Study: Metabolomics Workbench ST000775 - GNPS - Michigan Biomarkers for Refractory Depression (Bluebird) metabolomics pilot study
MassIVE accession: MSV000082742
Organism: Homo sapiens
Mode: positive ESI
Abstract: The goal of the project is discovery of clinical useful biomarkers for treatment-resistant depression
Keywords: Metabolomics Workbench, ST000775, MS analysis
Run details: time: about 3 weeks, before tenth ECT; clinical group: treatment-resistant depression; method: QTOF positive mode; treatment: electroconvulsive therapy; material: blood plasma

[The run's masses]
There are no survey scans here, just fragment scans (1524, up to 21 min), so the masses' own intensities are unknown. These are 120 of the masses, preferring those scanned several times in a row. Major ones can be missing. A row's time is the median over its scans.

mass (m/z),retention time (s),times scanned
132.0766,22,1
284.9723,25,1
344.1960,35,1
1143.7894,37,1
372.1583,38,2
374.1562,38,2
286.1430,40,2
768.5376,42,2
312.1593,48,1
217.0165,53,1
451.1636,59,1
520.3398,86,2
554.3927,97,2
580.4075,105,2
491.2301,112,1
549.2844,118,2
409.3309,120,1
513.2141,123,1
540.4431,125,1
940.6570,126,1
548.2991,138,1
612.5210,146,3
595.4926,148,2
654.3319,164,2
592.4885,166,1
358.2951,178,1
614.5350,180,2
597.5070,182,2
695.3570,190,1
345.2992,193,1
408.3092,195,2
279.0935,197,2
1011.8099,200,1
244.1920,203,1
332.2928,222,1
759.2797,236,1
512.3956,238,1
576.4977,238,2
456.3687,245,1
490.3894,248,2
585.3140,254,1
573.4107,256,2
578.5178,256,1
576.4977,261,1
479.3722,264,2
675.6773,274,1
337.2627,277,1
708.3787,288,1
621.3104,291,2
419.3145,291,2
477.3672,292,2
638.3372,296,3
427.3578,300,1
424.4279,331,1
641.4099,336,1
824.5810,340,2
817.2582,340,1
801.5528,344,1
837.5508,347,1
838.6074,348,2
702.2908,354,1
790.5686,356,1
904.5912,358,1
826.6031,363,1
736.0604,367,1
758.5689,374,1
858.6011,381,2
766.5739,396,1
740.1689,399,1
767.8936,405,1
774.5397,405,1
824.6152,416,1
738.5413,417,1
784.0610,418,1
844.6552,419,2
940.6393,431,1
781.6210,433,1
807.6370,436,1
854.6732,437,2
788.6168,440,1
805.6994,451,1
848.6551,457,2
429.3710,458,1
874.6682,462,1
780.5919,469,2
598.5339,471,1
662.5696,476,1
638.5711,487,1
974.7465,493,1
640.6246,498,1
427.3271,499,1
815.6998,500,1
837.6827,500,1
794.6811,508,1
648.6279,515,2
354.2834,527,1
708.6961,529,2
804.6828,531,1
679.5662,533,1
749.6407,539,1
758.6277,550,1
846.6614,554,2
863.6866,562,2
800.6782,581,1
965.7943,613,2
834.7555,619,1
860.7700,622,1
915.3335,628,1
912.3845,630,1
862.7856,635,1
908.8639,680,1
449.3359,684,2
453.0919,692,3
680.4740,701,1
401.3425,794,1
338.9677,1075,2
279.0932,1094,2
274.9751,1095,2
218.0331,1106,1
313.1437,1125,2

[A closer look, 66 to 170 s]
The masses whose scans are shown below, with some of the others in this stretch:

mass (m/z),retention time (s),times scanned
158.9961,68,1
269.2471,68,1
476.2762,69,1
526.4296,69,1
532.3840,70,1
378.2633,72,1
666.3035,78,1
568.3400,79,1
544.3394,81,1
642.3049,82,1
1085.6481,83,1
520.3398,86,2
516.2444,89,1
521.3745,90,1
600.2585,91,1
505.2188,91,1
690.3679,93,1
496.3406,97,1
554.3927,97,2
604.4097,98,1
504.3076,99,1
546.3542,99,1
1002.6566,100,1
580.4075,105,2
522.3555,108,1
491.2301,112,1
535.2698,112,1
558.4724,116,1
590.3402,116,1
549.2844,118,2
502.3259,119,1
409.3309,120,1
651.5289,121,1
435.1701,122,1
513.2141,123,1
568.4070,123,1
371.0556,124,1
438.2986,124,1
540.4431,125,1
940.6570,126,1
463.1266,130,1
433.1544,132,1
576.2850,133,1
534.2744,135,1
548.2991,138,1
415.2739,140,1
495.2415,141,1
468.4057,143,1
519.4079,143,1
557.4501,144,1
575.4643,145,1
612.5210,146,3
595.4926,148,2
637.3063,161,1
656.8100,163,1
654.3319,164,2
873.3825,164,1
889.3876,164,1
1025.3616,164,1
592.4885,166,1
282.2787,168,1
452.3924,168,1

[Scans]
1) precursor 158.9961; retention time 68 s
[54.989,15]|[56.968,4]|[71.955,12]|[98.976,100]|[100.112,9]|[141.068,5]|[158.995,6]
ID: Reads as inorganic or metal-containing ion. Confidence 0.80.

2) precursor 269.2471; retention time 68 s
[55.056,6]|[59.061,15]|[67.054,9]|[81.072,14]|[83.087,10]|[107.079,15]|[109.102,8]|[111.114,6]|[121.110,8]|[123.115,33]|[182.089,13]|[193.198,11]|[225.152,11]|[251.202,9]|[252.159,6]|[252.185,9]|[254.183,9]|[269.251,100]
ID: Small ions: 109.102 C8H13+, 67.054 C5H7+, 59.061 C2H7N2+. No formula scored well. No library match.

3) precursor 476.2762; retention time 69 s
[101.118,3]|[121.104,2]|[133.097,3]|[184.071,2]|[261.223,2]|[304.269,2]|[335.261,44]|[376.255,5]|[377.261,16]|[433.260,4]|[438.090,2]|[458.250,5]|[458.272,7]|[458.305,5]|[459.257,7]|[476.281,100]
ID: Level 3: LPE 18:3 | C23H42NO7P | [M+H]+.
Fragment ions:
476.281 C23H43NO7P+ precursor
261.223 C18H29O+

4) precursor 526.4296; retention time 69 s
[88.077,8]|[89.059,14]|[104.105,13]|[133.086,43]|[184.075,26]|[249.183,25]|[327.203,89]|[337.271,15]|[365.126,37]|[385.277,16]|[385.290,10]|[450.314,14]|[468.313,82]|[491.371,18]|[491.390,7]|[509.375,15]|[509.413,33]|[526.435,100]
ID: Tentative composition C27H60NO8+. The call may need more than this one scan.

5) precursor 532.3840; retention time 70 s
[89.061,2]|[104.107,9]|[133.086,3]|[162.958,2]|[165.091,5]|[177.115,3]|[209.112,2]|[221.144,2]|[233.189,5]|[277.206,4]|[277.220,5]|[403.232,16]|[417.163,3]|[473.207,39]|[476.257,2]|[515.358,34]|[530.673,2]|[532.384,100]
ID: Composition C28H54NO8+; not identified further. Confidence 0.98. Likely class: Benzene and substituted derivatives. This scan alone may not settle the call.
Fragment ions:
532.384 C28H54NO8+ precursor
515.358 C28H51O8+ (NH3 lost)
403.232 C20H35O8+
165.091 C10H13O2+

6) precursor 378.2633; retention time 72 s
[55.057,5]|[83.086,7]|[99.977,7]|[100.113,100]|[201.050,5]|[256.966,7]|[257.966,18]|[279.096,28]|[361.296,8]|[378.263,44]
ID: Small ions: 100.113 C6H14N+, 83.086 C6H11+. Candidate ion formulas, none certain: C22H36NO4+ 0.11. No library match.

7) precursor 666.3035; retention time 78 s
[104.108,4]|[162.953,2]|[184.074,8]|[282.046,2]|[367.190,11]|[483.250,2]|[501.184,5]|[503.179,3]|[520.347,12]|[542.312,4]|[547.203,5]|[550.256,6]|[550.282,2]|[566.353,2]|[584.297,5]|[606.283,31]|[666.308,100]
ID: Neutral losses: C2H4O2 to 606.283. Small ions: 104.108 C5H14NO+. Candidate ion formulas, none certain: C30H49N3NaO10S+ 0.09. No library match.

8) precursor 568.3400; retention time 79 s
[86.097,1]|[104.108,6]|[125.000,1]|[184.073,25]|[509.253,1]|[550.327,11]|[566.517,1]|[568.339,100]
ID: [M+H]+ of LPC 22:6, C30H50NO7P (rule-based lipid annotation).
Fragment ions:
568.339 C30H51NO7P+ precursor
184.073 C5H15NO4P+
125.000 C2H6O4P+
104.108 C5H14NO+
86.097 C5H12N+

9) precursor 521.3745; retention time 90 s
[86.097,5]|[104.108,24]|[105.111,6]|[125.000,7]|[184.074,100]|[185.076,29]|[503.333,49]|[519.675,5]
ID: Small ions: 104.108 C5H14NO+, 86.097 C5H12N+. Possible markers: 104.108 (choline). No formula scored well. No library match.

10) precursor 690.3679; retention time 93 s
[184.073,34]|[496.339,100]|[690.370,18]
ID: Candidate ion formulas, none certain: C37H56NO9S+ 0.27. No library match.

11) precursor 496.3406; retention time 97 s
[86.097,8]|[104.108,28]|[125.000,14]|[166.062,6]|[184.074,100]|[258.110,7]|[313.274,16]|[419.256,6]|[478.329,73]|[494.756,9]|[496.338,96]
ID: LPC 16:0, C24H50NO7P, [M+H]+; lysophosphatidylcholine by its class-specific fragments.
Fragment ions:
496.338 C24H51NO7P+ precursor
478.329 C24H49NO6P+ (H2O lost)
419.256 C21H40O6P+
313.274 C19H37O3+
258.110 C8H21NO6P+
184.074 C5H15NO4P+
166.062 C5H13NO3P+
125.000 C2H6O4P+
104.108 C5H14NO+
86.097 C5H12N+

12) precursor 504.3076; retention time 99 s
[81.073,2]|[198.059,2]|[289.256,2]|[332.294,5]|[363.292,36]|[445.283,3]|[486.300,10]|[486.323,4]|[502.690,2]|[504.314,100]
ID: [M+H]+ of LPE 20:3, C25H46NO7P (rule-based lipid annotation).
Fragment ions:
504.314 C25H47NO7P+ precursor
486.300 C25H45NO6P+ (H2O lost)
332.294 C22H38NO+

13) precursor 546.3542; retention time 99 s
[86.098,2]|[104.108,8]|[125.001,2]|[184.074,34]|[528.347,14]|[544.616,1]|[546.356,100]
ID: Level 3: LPC 20:3 | C28H52NO7P | [M+H]+. Double-bond position and branching are not determined.
Fragment ions:
546.356 C28H53NO7P+ precursor
528.347 C28H51NO6P+ (H2O lost)
184.074 C5H15NO4P+
125.001 C2H6O4P+
86.098 C5H12N+

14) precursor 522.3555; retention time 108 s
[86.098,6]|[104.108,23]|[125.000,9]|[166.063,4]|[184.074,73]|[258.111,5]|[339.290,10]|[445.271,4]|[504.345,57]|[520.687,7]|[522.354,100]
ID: lysophosphatidylcholine; LPC 18:1; C26H52NO7P; [M+H]+.
Fragment ions:
522.354 C26H53NO7P+ precursor
504.345 C26H51NO6P+ (H2O lost)
445.271 C23H42O6P+
339.290 C21H39O3+
258.111 C8H21NO6P+
184.074 C5H15NO4P+
166.063 C5H13NO3P+
125.000 C2H6O4P+
104.108 C5H14NO+

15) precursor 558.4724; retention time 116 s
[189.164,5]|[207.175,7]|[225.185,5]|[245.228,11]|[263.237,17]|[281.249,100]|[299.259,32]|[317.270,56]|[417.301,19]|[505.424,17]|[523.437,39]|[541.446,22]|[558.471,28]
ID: Tentative composition C32H64NO6+. Confidence 0.89.
Fragment ions:
558.471 C32H64NO6+ precursor
541.446 C32H61O6+ (NH3 lost)
523.437 C32H59O5+ (H2O + NH3 lost)
505.424 C32H57O4+ (2 H2O + NH3 lost)
317.270 C18H37O4+
299.259 C18H35O3+
281.249 C18H33O2+
263.237 C18H31O+
245.228 C18H29+
225.185 C14H25O2+
207.175 C14H23O+
189.164 C14H21+

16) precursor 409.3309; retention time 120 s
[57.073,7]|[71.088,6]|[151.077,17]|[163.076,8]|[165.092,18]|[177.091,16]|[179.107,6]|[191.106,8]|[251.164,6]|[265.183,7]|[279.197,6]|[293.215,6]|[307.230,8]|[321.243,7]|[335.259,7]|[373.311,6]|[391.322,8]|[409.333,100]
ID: Level 4: C25H45O4+.
Fragment ions:
409.333 C25H45O4+ precursor
391.322 C25H43O3+ (H2O lost)
373.311 C25H41O2+ (2 H2O lost)
335.259 C21H35O3+ (C4H10O lost)
321.243 C20H33O3+ (C5H12O lost)
279.197 C17H27O3+
251.164 C15H23O3+
191.106 C12H15O2+
179.107 C11H15O2+
177.091 C11H13O2+
165.092 C10H13O2+
163.076 C10H11O2+
151.077 C9H11O2+

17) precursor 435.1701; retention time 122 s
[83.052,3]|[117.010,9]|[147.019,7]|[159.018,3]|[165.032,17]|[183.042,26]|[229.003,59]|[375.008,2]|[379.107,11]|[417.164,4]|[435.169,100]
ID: Likely formula C19H32O7P2 ([M+H]+, ion C19H33O7P2+). Confidence 0.94. Likely class: Benzene and substituted derivatives.
Ranked candidates for C19H32O7P2 [M+H]+:
20% CC(C)(C)c1ccc(OP2OCC(CO)(COP(O)O)CO2)c(C(C)(C)C)c1 (in silico)
80% something else
Fragment ions:
435.169 C19H33O7P2+ precursor
379.107 C15H25O7P2+ (C4H8 lost)
229.003 C5H11O6P2+
165.032 C5H10O4P+

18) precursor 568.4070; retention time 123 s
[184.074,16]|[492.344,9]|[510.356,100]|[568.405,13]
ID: No formula scored well. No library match.

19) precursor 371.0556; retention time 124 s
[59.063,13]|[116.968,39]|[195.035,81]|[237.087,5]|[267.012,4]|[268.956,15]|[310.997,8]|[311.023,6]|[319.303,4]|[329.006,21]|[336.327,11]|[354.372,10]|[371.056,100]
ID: Reads as metal adduct ion. This scan alone may not settle the call. Confidence 0.75.

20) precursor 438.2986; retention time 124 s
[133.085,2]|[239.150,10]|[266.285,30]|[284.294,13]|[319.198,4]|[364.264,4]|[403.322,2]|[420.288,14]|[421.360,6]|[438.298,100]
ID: Lipid LPE O-16:1 (C21H44NO6P, [M+H]+); chains and positions are not fixed. Confidence 0.90.
Fragment ions:
438.298 C21H45NO6P+ precursor
420.288 C21H43NO5P+ (H2O lost)
284.294 C18H38NO+
266.285 C18H36N+

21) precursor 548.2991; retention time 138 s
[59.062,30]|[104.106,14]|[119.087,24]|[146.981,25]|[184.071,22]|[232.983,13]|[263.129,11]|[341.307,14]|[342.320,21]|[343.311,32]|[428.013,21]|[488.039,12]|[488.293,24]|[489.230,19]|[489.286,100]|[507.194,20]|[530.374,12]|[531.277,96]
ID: Tentative composition C26H47NO9P+. The call may need more than this one scan.

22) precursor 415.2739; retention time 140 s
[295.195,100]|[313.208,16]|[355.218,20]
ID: Candidate ion formulas, none certain: C20H39N4O3S+ 0.08. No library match.

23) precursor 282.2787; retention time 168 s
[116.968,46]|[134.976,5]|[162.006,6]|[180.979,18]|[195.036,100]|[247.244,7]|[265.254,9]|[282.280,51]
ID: Tentative composition C18H36NO+. The call may need more than this one scan. Some main peaks are unassigned, so the spectrum may be mixed.

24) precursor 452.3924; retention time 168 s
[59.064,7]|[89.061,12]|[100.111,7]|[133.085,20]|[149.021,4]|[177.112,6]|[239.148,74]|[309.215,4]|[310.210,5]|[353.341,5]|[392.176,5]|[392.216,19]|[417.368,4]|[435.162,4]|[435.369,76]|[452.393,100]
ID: Likely formula C24H50O6 ([M+NH4]+, ion C24H54NO6+). This scan alone may not settle the call. Confidence 0.80.
Ranked candidates for C24H50O6 [M+NH4]+:
51% CCCCCCCCCCCCCCOCCOCCOCCOCCOCCO
49% something else
Fragment ions:
452.393 C24H54NO6+ precursor
435.369 C24H51O6+ (NH3 lost)
353.341 C23H45O2+
239.148 C10H23O6+

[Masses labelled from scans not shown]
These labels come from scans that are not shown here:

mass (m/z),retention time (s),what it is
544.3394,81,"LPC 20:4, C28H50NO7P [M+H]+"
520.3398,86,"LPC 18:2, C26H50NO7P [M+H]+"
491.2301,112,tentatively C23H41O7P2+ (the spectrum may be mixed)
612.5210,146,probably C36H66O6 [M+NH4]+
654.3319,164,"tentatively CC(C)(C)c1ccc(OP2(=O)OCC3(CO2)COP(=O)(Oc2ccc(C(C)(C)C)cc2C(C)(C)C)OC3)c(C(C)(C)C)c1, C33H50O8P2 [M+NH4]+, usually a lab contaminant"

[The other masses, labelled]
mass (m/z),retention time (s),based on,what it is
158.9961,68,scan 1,probably an inorganic or metal-containing ion
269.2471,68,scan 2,not assigned
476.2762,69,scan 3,"LPE 18:3, C23H42NO7P [M+H]+"
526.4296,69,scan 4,tentatively C27H60NO8+
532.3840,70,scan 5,probably C28H54NO8+
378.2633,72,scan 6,not assigned
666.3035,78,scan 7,not assigned
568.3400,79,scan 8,"LPC 22:6, C30H50NO7P [M+H]+"
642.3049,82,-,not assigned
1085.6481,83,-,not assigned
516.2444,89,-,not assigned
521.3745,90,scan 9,not assigned
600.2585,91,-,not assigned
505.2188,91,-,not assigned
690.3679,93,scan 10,not assigned
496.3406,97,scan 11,"LPC 16:0, C24H50NO7P [M+H]+"
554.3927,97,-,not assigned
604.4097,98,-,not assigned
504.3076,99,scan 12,"LPE 20:3, C25H46NO7P [M+H]+"
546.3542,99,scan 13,"LPC 20:3, C28H52NO7P [M+H]+"
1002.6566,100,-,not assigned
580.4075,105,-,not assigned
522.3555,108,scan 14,"LPC 18:1, C26H52NO7P [M+H]+"
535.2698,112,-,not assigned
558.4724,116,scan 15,tentatively C32H64NO6+
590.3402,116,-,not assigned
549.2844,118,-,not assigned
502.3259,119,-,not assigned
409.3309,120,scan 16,C25H45O4+
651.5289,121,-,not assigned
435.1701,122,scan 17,probably C19H32O7P2 [M+H]+
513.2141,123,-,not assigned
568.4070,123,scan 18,not assigned
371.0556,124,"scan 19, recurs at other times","probably a metal adduct ion (perhaps background, or a peak's tail)"
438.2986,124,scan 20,"LPE O-16:1, C21H44NO6P [M+H]+"
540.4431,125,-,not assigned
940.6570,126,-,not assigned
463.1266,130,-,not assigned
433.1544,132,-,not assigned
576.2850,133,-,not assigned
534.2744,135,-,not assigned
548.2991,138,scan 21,tentatively C26H47NO9P+
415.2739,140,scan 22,not assigned
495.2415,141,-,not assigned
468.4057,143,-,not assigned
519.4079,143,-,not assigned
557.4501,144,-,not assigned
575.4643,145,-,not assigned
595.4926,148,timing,probably [M+H]+ of the molecule that gives 612.5210 (C36H66O6)
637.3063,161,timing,"probably [M+H]+ of the molecule that gives 654.3319 (C33H50O8P2), usually a lab contaminant"
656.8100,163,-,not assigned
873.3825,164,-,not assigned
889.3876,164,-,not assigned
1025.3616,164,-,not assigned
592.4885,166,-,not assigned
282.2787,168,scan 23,tentatively C18H36NO+ (the spectrum may be mixed)
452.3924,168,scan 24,probably C24H50O6 [M+NH4]+

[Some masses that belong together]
- At 146 s, 2 masses probably come from one molecule, C36H66O6: 612.5210 [M+NH4]+ and 595.4926 [M+H]+.
- At 164 s, 2 masses probably come from one molecule, tentatively CC(C)(C)c1ccc(OP2(=O)OCC3(CO2)COP(=O)(Oc2ccc(C(C)(C)C)cc2C(C)(C)C)OC3)c(C(C)(C)C)c1 (C33H50O8P2), usually a lab contaminant: 654.3319 [M+NH4]+ and 637.3063 [M+H]+.